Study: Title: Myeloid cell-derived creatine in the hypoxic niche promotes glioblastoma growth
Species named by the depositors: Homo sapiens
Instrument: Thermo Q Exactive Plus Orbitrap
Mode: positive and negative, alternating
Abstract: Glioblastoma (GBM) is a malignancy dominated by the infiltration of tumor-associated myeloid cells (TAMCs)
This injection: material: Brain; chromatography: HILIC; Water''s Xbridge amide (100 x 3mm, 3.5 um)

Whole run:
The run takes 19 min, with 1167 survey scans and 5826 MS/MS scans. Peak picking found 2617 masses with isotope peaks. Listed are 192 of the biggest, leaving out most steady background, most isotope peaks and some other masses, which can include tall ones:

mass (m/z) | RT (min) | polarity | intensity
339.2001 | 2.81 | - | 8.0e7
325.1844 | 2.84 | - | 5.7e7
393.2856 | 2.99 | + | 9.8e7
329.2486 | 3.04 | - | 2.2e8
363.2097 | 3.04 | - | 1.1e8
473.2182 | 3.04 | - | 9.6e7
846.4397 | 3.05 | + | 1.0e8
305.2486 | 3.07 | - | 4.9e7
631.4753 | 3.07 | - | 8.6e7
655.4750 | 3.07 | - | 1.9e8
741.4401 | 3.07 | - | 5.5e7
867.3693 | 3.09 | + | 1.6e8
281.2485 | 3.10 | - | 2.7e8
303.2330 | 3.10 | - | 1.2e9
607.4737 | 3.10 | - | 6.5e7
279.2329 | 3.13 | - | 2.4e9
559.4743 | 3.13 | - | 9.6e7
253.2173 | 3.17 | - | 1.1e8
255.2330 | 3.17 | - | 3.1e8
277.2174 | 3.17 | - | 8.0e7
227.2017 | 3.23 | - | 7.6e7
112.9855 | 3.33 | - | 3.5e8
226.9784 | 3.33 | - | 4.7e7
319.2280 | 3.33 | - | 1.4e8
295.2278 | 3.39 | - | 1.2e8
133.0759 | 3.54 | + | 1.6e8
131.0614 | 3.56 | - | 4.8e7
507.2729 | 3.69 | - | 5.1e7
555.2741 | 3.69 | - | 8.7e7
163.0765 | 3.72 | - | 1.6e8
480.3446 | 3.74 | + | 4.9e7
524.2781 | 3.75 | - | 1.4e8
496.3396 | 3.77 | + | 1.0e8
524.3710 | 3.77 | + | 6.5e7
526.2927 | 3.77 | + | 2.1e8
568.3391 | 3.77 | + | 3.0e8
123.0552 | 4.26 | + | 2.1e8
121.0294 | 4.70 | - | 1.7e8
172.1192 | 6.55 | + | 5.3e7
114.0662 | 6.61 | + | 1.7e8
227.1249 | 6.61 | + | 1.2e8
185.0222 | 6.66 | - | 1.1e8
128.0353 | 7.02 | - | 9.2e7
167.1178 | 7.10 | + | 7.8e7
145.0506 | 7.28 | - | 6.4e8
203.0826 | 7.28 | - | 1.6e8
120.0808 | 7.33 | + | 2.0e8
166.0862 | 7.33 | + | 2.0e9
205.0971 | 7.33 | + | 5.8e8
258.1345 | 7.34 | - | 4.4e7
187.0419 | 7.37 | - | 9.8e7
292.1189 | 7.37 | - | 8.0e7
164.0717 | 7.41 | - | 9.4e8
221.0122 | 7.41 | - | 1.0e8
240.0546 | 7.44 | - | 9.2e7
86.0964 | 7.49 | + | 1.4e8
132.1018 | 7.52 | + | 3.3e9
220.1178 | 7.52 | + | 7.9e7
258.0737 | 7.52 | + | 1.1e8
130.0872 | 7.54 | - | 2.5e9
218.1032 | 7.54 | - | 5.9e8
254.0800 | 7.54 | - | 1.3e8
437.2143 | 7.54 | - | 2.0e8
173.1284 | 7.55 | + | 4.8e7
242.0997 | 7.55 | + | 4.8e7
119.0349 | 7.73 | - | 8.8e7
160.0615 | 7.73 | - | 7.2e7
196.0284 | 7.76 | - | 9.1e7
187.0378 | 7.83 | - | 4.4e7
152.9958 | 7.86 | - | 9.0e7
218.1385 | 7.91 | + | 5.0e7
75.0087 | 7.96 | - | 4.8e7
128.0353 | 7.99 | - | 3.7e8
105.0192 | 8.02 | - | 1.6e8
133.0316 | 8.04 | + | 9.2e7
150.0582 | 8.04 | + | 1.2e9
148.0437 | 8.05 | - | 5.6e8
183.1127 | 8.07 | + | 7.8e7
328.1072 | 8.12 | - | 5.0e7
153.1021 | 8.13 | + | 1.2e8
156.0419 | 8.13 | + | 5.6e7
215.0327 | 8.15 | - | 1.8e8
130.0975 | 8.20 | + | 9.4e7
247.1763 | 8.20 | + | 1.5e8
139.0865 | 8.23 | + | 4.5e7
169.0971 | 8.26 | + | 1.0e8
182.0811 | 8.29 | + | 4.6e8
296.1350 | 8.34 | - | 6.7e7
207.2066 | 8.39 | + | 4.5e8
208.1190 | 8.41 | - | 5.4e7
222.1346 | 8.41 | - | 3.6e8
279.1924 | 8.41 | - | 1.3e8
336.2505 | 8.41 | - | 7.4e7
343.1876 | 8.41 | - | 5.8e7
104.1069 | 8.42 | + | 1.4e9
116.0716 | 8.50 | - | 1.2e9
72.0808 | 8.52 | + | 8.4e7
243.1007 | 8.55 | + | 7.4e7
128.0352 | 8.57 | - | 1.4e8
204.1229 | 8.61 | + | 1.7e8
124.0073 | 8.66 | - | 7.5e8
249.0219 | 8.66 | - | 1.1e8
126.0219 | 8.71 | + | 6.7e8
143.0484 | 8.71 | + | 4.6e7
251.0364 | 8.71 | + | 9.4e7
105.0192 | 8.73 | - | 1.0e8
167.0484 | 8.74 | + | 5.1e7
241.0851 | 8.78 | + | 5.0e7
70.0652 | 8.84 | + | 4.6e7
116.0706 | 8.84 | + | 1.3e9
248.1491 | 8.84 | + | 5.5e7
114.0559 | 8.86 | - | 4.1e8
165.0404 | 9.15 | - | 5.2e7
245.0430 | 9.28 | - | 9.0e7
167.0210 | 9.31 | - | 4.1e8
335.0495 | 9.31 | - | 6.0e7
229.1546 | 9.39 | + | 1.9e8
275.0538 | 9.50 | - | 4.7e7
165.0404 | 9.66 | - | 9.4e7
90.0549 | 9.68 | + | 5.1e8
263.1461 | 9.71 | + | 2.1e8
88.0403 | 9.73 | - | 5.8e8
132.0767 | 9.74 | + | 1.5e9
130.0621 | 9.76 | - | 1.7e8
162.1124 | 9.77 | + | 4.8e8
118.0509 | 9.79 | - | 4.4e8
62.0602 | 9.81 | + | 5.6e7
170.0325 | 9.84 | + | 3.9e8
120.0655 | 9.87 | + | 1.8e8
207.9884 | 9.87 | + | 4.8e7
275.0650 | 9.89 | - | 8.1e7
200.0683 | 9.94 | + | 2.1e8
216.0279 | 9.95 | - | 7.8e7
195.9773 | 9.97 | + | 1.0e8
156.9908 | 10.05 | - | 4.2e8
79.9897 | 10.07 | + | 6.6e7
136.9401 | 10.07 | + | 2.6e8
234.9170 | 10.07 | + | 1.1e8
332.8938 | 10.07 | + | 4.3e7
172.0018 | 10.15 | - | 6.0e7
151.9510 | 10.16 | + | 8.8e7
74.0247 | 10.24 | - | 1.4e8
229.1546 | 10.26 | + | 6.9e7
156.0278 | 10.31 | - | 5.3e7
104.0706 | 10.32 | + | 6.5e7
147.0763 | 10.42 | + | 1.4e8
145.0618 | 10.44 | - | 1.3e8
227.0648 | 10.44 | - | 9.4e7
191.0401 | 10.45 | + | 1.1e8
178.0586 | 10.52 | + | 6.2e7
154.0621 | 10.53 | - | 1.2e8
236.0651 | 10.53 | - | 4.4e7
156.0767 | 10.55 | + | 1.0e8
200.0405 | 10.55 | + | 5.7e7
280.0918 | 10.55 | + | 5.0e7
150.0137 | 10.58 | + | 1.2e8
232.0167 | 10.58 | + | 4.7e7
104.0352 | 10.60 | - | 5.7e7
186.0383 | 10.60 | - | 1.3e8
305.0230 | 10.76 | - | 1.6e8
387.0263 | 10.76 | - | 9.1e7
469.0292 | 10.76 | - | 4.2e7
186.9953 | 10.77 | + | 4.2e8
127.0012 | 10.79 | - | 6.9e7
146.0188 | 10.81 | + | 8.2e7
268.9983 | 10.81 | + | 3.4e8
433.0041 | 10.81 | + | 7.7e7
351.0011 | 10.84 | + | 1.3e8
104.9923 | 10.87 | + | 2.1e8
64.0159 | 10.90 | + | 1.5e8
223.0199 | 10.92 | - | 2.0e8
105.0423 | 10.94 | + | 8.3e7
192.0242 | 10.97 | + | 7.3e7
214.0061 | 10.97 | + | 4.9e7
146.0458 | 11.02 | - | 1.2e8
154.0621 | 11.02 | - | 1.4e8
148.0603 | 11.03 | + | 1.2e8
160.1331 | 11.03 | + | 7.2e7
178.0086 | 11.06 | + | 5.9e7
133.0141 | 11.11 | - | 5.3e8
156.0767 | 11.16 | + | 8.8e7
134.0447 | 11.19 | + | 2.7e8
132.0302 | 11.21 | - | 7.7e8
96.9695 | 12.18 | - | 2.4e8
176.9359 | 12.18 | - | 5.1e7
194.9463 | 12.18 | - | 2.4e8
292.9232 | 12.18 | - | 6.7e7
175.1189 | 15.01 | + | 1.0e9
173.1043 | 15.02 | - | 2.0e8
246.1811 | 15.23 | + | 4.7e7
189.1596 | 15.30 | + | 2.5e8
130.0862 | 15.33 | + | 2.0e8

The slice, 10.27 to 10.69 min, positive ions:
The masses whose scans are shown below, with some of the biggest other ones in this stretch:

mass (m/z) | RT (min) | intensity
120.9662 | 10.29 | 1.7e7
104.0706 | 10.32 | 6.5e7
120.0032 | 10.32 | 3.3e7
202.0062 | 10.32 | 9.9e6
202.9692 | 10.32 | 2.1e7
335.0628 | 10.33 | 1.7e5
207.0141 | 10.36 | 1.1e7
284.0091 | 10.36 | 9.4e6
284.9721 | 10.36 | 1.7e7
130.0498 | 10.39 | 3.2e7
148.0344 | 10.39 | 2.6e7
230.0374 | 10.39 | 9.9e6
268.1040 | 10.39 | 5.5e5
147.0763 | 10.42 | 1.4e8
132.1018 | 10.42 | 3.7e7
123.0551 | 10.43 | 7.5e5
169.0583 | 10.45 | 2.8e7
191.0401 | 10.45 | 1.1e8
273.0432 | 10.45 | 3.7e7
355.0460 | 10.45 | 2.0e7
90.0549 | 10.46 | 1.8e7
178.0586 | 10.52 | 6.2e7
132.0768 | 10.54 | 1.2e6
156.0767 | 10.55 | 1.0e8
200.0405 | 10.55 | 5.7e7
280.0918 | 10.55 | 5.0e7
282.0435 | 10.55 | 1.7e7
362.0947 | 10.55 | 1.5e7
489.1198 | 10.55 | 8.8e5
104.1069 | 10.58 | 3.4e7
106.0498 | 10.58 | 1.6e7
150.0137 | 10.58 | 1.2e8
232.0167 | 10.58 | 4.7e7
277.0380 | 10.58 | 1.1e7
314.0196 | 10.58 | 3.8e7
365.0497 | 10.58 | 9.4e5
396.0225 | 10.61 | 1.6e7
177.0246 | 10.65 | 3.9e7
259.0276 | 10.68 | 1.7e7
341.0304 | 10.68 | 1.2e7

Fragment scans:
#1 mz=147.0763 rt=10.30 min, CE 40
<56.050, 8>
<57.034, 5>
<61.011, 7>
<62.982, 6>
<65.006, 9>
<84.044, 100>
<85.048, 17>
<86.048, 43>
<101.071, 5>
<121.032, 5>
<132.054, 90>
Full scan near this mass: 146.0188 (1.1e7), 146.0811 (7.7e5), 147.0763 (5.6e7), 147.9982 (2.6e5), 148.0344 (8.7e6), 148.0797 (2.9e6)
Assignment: Likely Glutamine, NC(=O)CCC(N)C(=O)O (C5H10N2O3, [M+H]+). (p = 0.85). Class: Carboxylic acids and derivatives.
Chance of each structure for C5H10N2O3 [M+H]+: Glutamine, NC(=O)CCC(N)C(=O)O, p=0.85; not listed, p=0.15
Fragment ions: 56.050: C3H6N+ (loss of C2H5NO3); 57.034: C3H5O+ (loss of C2H6N2O2); 84.044: C4H6NO+ (loss of CH5NO2); 101.071: C4H9N2O+ (loss of CH2O2)

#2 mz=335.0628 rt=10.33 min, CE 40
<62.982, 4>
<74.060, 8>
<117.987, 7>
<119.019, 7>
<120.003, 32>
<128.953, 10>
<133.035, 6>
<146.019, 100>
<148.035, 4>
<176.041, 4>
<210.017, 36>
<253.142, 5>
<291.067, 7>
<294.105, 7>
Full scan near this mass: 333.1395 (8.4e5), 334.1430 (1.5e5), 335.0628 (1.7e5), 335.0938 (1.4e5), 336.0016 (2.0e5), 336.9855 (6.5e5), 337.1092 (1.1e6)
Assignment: Fragments with one fitting formula: 74.060 C3H8NO+. Tentative formulas, best first: C14H15N4O2S2+ 0.23. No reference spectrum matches.

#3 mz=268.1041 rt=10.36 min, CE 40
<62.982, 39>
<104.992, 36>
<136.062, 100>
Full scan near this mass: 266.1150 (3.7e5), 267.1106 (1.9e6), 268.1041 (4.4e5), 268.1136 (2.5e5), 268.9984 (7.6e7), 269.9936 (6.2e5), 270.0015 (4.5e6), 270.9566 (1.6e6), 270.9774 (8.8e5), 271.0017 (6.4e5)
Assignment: Likely Adenosine, Nc1ncnc2c1ncn2C1OC(CO)C(O)C1O or a close isomer (C10H13N5O4, [M+H]+). (p = 0.70).
Chance of each structure for C10H13N5O4 [M+H]+: Adenosine, Nc1ncnc2c1ncn2C1OC(CO)C(O)C1O, p=0.35; not listed, p=0.65
Fragment ions: 136.062: C5H6N5+

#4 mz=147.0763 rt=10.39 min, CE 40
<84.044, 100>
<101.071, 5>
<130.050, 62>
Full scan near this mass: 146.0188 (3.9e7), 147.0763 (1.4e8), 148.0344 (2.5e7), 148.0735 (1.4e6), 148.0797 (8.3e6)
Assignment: Glutamine, C5H10N2O3, [M+H]+, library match (level 2). SMILES NC(=O)CCC(N)C(=O)O. Compound class: Organic acids and derivatives / Carboxylic acids and derivatives.
Fragment ions: 84.044: C4H6NO+ (loss of CH5NO2); 101.071: C4H9N2O+ (loss of CH2O2); 130.050: C5H8NO3+ (loss of NH3)

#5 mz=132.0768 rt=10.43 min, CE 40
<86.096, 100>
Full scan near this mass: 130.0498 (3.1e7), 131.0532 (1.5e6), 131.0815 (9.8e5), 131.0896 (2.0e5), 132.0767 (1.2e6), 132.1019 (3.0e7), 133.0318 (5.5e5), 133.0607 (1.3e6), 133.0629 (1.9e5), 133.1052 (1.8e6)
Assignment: Ion formula C4H10N3O2+; adduct and structure open. Much of the strong signal is not assigned to this ion. The spectrum may be mixed.

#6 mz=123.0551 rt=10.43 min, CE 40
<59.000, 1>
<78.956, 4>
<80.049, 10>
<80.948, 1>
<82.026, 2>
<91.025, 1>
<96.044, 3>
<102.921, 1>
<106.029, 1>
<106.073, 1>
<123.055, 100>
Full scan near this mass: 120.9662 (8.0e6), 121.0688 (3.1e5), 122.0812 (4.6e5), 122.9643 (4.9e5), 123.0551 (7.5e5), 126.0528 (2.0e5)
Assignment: Likely Nicotinamide, NC(=O)c1cccnc1 or a close isomer (C6H6N2O, [M+H]+). (p = 0.73).
Chance of each structure for C6H6N2O [M+H]+: Nicotinamide, NC(=O)c1cccnc1, p=0.45; not listed, p=0.55
Fragment ions: 80.049: C5H6N+ (loss of HNCO); 96.044: C5H6NO+ (loss of HCN); 106.029: C6H4NO+ (loss of NH3); 123.055: C6H7N2O+ (precursor)

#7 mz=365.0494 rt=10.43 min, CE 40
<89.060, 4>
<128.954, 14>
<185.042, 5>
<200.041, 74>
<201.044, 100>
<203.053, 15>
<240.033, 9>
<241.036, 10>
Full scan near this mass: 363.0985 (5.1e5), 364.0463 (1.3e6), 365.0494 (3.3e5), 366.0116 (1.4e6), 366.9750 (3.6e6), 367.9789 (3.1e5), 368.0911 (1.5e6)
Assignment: Tentative formulas, best first: C15H10N4NaO6+ 0.11. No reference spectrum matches.

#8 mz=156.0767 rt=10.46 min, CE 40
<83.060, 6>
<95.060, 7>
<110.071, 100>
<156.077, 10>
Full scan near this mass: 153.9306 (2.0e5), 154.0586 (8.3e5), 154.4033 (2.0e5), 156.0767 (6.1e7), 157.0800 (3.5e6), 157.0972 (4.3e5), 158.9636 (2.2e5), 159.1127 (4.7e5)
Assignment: histidine, NC(Cc1c[nH]cn1)C(=O)O; C6H9N3O2, [M+H]+. No standard was run. (p = 0.91). Class: Carboxylic acids and derivatives.
Chance of each structure for C6H9N3O2 [M+H]+: histidine, NC(Cc1c[nH]cn1)C(=O)O, p=0.91; not listed, p=0.09
Fragment ions: 83.060: C4H7N2+ (loss of C2H3NO2); 95.060: C5H7N2+ (loss of CH3NO2); 110.071: C5H8N3+ histidine immonium; 156.077: C6H10N3O2+ (precursor)

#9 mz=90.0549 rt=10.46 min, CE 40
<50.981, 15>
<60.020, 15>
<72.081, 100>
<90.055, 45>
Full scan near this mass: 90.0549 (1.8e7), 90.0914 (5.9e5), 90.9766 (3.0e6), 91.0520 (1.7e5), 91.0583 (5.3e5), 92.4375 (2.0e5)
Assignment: Ion formula C3H8NO2+; adduct and structure open. Possibly formed in the source. Much of the strong signal is not assigned to this ion.

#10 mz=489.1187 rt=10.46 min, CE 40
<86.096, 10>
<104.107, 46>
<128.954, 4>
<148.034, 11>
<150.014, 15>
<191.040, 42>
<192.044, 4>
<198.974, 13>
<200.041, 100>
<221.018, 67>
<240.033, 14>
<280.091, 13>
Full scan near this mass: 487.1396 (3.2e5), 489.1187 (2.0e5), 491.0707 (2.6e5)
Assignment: Fragments with one fitting formula: 104.107 C5H14NO+, 86.096 C5H12N+. No formula scored well. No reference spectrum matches.

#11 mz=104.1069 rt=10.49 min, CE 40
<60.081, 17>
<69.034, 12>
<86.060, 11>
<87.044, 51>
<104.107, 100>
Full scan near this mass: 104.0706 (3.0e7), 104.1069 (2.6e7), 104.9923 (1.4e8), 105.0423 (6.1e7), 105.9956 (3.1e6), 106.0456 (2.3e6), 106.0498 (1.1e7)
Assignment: Ion formula C5H14NO+; adduct and structure open. The spectrum may be mixed.

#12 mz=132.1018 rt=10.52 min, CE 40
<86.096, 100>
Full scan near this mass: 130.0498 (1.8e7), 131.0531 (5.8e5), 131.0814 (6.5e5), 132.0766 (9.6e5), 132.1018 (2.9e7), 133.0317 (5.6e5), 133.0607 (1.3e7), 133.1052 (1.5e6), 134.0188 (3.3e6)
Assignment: C6H14NO2+; most likely C6H13NO2 as [M+H]+. No structure assigned. (p = 0.88). Class: Carboxylic acids and derivatives.
Chance of each structure for C6H13NO2 [M+H]+: Leucine, CC(C)CC(N)C(=O)O, p=0.36; Isoleucine, CCC(C)C(N)C(=O)O, p=0.10; not listed, p=0.54
Fragment ions: 86.096: C5H12N+ (loss of CH2O2)

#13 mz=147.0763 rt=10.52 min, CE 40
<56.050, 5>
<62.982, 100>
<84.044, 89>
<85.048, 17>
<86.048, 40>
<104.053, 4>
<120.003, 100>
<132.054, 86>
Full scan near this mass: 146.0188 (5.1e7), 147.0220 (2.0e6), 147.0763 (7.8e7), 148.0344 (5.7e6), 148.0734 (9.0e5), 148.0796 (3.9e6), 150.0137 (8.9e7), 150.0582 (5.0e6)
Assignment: Tentative composition C5H11N2O3+. Much of the strong signal is not assigned to this ion.

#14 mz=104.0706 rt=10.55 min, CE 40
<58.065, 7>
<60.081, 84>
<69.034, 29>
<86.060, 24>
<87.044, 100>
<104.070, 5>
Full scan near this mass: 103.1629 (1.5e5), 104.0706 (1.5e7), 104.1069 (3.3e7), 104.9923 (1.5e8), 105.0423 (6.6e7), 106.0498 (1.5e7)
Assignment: C4H10NO2+; most likely C4H9NO2 as [M+H]+. No structure assigned. (p = 0.88) The spectrum may be mixed.
Chance of each structure for C4H9NO2 [M+H]+: gamma-Aminobutyric acid, NCCCC(=O)O, p=0.29; 3-Aminobutanoic acid, CC(N)CC(=O)O, p=0.04; not listed, p=0.67
Fragment ions: 58.065: C3H8N+ (loss of CH2O2); 60.081: C3H10N+ (loss of CO2); 69.034: C4H5O+ (loss of H2O + NH3); 86.060: C4H8NO+ (loss of H2O); 87.044: C4H7O2+ (loss of NH3); 104.070: C4H10NO2+ (precursor)

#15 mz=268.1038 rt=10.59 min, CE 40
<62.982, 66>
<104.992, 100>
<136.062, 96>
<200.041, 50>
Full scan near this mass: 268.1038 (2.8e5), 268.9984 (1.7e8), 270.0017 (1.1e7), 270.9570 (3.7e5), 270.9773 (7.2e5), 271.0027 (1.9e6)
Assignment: Tentatively Adenosine, Nc1ncnc2c1ncn2C1OC(CO)C(O)C1O or a related isomer (C10H13N5O4, [M+H]+). (p = 0.68).
Chance of each structure for C10H13N5O4 [M+H]+: Adenosine, Nc1ncnc2c1ncn2C1OC(CO)C(O)C1O, p=0.34; not listed, p=0.66
Fragment ions: 136.062: C5H6N5+; 200.041: C5H6N5O4+ (loss of C5H8)

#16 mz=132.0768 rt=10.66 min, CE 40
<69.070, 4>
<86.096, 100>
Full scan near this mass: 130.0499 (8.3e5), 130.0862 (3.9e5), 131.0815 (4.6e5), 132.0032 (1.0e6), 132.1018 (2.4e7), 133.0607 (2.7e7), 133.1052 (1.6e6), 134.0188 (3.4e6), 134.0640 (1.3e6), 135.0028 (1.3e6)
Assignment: Tentative composition C4H10N3O2+. This ion alone may not settle the call. Much of the strong signal is not assigned to this ion. The spectrum may be mixed.

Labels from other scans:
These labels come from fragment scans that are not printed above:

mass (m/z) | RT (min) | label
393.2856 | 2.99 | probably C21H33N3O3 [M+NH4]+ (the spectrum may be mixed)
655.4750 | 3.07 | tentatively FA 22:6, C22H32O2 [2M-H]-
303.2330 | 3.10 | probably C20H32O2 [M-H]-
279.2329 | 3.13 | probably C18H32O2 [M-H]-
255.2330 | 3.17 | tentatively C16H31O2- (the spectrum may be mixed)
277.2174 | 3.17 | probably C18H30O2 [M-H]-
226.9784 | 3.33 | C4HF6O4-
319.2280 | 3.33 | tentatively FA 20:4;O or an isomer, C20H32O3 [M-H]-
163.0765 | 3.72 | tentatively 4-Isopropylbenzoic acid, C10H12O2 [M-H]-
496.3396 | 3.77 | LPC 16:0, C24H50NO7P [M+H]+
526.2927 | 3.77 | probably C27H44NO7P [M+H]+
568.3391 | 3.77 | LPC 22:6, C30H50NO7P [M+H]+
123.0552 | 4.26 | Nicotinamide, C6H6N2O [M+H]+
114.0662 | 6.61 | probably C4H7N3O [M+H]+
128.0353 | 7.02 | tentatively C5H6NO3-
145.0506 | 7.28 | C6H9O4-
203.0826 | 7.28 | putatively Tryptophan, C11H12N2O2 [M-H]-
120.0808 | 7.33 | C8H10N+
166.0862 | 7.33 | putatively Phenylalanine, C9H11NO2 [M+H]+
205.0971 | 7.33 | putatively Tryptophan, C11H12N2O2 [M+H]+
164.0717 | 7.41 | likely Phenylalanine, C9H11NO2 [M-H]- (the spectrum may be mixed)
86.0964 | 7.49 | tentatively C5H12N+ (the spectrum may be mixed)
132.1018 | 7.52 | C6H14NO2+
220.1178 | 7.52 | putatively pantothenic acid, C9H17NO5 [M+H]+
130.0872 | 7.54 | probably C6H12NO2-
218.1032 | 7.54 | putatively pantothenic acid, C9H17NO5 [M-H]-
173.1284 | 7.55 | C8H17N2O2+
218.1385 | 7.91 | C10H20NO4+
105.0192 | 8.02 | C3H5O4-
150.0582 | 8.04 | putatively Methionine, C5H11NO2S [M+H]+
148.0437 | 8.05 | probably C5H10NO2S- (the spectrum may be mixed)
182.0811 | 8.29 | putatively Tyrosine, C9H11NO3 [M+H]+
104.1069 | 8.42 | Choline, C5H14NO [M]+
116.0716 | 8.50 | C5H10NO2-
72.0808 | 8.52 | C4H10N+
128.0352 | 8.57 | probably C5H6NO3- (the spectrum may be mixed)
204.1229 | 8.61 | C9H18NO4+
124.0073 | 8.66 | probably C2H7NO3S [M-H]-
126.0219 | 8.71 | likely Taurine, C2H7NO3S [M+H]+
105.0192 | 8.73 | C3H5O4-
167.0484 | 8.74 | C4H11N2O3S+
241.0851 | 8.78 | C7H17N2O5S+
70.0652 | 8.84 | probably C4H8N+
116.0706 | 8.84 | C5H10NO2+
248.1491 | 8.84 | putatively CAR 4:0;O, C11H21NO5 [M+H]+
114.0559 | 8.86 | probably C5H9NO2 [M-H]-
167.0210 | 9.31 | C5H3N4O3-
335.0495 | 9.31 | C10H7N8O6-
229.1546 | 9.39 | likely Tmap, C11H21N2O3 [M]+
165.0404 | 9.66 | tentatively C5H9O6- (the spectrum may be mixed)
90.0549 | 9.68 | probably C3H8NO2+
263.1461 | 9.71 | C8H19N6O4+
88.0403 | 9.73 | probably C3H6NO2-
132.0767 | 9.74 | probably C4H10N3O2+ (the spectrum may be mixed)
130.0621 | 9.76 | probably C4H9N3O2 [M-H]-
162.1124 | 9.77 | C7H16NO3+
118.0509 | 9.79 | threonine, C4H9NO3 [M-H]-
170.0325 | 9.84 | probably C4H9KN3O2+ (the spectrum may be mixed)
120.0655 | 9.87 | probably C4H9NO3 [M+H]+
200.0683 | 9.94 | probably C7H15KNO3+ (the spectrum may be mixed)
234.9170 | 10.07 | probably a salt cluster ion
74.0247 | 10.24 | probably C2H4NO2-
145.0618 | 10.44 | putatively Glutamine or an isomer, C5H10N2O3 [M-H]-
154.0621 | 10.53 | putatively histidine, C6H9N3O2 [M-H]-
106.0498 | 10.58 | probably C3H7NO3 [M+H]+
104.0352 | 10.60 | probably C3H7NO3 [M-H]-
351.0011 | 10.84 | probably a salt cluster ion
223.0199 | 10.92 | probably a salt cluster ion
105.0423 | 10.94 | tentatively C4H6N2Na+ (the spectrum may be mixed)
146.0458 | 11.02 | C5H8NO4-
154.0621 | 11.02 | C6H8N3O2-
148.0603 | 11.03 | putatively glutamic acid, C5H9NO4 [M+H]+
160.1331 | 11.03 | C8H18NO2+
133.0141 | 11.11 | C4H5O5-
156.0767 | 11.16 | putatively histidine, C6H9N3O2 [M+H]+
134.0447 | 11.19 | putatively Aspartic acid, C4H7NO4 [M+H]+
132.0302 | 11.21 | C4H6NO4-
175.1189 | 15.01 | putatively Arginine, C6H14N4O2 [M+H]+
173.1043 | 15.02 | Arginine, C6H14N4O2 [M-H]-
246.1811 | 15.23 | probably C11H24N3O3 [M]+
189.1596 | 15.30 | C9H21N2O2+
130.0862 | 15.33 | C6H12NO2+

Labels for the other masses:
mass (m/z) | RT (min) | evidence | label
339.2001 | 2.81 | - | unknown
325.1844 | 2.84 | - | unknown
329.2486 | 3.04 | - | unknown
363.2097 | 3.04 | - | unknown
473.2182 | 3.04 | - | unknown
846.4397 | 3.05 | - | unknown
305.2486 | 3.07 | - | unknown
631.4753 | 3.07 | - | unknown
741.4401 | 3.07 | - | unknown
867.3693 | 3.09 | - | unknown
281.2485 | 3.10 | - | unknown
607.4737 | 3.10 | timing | probably [2M-H]- of the molecule that gives 303.2330 (C20H32O2)
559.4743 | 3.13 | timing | probably [2M-H]- of the molecule that gives 279.2329 (C18H32O2)
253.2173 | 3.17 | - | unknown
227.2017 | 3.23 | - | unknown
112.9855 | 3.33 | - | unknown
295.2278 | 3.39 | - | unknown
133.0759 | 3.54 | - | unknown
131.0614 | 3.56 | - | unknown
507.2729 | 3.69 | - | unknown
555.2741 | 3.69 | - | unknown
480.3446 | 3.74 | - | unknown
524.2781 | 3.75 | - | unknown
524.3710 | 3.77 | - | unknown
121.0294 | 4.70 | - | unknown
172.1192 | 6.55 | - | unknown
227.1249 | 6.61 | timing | probably [2M+H]+ of the molecule that gives 114.0662 (C4H7N3O)
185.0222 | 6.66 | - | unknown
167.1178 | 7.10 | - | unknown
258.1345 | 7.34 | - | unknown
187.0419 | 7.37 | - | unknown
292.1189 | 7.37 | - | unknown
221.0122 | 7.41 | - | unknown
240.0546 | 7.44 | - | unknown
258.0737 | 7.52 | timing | probably [M+K]+ of the molecule that gives 220.1178 (putatively pantothenic acid)
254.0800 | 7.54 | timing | probably [M+Cl]- of the molecule that gives 218.1032 (putatively pantothenic acid)
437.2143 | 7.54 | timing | probably [2M-H]- of the molecule that gives 218.1032 (putatively pantothenic acid)
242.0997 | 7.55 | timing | probably [M+Na]+ of the molecule that gives 220.1178 (putatively pantothenic acid)
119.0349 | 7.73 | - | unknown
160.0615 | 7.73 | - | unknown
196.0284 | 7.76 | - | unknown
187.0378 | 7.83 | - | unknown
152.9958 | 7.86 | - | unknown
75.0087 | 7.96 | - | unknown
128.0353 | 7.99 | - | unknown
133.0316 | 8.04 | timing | probably [M+H-NH3]+ of the molecule that gives 150.0582 (putatively Methionine)
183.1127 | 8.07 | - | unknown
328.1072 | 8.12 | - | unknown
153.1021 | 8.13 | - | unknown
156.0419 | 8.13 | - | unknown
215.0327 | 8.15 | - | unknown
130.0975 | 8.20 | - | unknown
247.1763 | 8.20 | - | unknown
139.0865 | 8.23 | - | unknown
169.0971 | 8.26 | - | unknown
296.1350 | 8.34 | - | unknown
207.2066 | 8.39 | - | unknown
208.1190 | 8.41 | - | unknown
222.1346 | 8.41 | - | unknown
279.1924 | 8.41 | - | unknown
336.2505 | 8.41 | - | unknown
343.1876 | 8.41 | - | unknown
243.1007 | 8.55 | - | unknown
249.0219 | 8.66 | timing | probably [2M-H]- of the molecule that gives 124.0073 (C2H7NO3S)
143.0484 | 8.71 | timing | probably [M+NH4]+ of the molecule that gives 126.0219 (likely Taurine)
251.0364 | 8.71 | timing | probably [2M+H]+ of the molecule that gives 126.0219 (likely Taurine)
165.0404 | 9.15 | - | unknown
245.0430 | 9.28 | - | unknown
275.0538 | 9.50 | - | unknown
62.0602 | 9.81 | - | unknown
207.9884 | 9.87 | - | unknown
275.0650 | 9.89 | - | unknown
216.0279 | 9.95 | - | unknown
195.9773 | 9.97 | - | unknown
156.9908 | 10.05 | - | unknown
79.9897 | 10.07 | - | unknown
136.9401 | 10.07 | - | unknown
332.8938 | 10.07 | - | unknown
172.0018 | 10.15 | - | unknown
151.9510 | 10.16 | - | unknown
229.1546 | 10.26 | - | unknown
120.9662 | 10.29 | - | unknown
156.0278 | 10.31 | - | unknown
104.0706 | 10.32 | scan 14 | probably C4H9NO2 [M+H]+ (the spectrum may be mixed)
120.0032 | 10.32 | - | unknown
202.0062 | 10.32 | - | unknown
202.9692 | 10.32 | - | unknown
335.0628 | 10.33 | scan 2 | unknown
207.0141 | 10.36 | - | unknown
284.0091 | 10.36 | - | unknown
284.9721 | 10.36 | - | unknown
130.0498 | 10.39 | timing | probably [M+H-NH3]+ of the molecule that gives 147.0763 (likely Glutamine)
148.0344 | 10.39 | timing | probably [M+2Na-H]+ of the molecule that gives 104.0706 (C4H9NO2)
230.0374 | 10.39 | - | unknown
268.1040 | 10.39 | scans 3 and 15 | likely Adenosine or an isomer, C10H13N5O4 [M+H]+
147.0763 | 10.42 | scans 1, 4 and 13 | likely Glutamine, C5H10N2O3 [M+H]+
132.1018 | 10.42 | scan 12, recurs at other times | probably C6H13NO2 [M+H]+ (perhaps background, or a peak's tail)
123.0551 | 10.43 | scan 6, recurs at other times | likely Nicotinamide or an isomer, C6H6N2O [M+H]+ (perhaps background, or a peak's tail)
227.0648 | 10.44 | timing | probably [M-H+CH3COONa]- of the molecule that gives 145.0618 (putatively Glutamine or an isomer)
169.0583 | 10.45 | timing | probably [M+Na]+ of the molecule that gives 147.0763 (likely Glutamine)
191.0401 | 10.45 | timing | probably [M+2Na-H]+ of the molecule that gives 147.0763 (likely Glutamine)
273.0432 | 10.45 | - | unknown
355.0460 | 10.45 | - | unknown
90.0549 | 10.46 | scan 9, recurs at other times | probably C3H8NO2+ (the spectrum may be mixed) (perhaps background, or a peak's tail)
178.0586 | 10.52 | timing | probably [M+Na]+ of the molecule that gives 156.0767 (histidine)
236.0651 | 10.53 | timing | probably [M-H+CH3COONa]- of the molecule that gives 154.0621 (putatively histidine)
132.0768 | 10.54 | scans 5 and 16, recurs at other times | probably C4H10N3O2+ (the spectrum may be mixed) (perhaps background, or a peak's tail)
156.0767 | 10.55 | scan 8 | histidine, C6H9N3O2 [M+H]+
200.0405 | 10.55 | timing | probably [M+2Na-H]+ of the molecule that gives 156.0767 (histidine)
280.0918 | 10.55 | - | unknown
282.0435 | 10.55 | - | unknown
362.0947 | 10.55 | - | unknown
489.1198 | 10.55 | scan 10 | unknown
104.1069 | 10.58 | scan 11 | probably C5H14NO+ (the spectrum may be mixed)
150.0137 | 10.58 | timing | probably [M+2Na-H]+ of the molecule that gives 106.0498 (C3H7NO3)
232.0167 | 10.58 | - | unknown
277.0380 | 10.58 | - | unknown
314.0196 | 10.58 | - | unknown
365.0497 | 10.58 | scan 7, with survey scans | probably an isotope peak of 364.0464
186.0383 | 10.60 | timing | probably [M-H+CH3COONa]- of the molecule that gives 104.0352 (C3H7NO3)
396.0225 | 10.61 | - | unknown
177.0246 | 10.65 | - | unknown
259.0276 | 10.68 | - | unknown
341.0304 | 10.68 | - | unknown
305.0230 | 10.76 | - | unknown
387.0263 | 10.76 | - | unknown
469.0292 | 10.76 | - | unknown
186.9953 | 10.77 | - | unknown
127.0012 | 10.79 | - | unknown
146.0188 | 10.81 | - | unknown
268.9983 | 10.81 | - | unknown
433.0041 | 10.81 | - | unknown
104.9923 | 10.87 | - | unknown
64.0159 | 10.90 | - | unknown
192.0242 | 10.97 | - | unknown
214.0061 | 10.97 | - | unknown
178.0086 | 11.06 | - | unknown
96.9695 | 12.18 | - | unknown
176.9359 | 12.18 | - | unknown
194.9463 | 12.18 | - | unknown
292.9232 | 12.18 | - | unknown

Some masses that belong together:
- At 3.10 min, 2 masses probably come from one molecule, C20H32O2: 303.2330 [M-H]- and 607.4737 [2M-H]-.
- At 3.13 min, 2 masses probably come from one molecule, C18H32O2: 279.2329 [M-H]- and 559.4743 [2M-H]-.
- At 6.61 min, 2 masses probably come from one molecule, C4H7N3O: 114.0662 [M+H]+ and 227.1249 [2M+H]+.
- At 7.52 min, 3 masses probably come from one molecule, putatively pantothenic acid (C9H17NO5): 220.1178 [M+H]+, 242.0997 [M+Na]+ and 258.0737 [M+K]+.
- At 7.54 min, 3 masses probably come from one molecule, putatively pantothenic acid (C9H17NO5): 218.1032 [M-H]-, 254.0800 [M+Cl]- and 437.2143 [2M-H]-.
- At 8.04 min, 2 masses probably come from one molecule, putatively Methionine (C5H11NO2S): 150.0582 [M+H]+ and 133.0316 [M+H-NH3]+.
- At 8.66 min, 2 masses probably come from one molecule, C2H7NO3S: 124.0073 [M-H]- and 249.0219 [2M-H]-.
- At 8.71 min, 3 masses probably come from one molecule, likely Taurine (C2H7NO3S): 126.0219 [M+H]+, 143.0484 [M+NH4]+ and 251.0364 [2M+H]+.
- At 10.32 min, 2 masses probably come from one molecule, C4H9NO2: 104.0706 [M+H]+ and 148.0344 [M+2Na-H]+.
- At 10.42 min, 4 masses probably come from one molecule, likely Glutamine (C5H10N2O3): 147.0763 [M+H]+, 169.0583 [M+Na]+, 191.0401 [M+2Na-H]+ and 130.0498 [M+H-NH3]+.
- At 10.44 min, 2 masses probably come from one molecule, putatively Glutamine or an isomer (C5H10N2O3): 145.0618 [M-H]- and 227.0648 [M-H+CH3COONa]-.
- At 10.53 min, 2 masses probably come from one molecule, putatively histidine (C6H9N3O2): 154.0621 [M-H]- and 236.0651 [M-H+CH3COONa]-.
- At 10.55 min, 3 masses probably come from one molecule, histidine (C6H9N3O2): 156.0767 [M+H]+, 178.0586 [M+Na]+ and 200.0405 [M+2Na-H]+.
- At 10.58 min, 2 masses probably come from one molecule, C3H7NO3: 106.0498 [M+H]+ and 150.0137 [M+2Na-H]+.
- At 10.60 min, 2 masses probably come from one molecule, C3H7NO3: 104.0352 [M-H]- and 186.0383 [M-H+CH3COONa]-.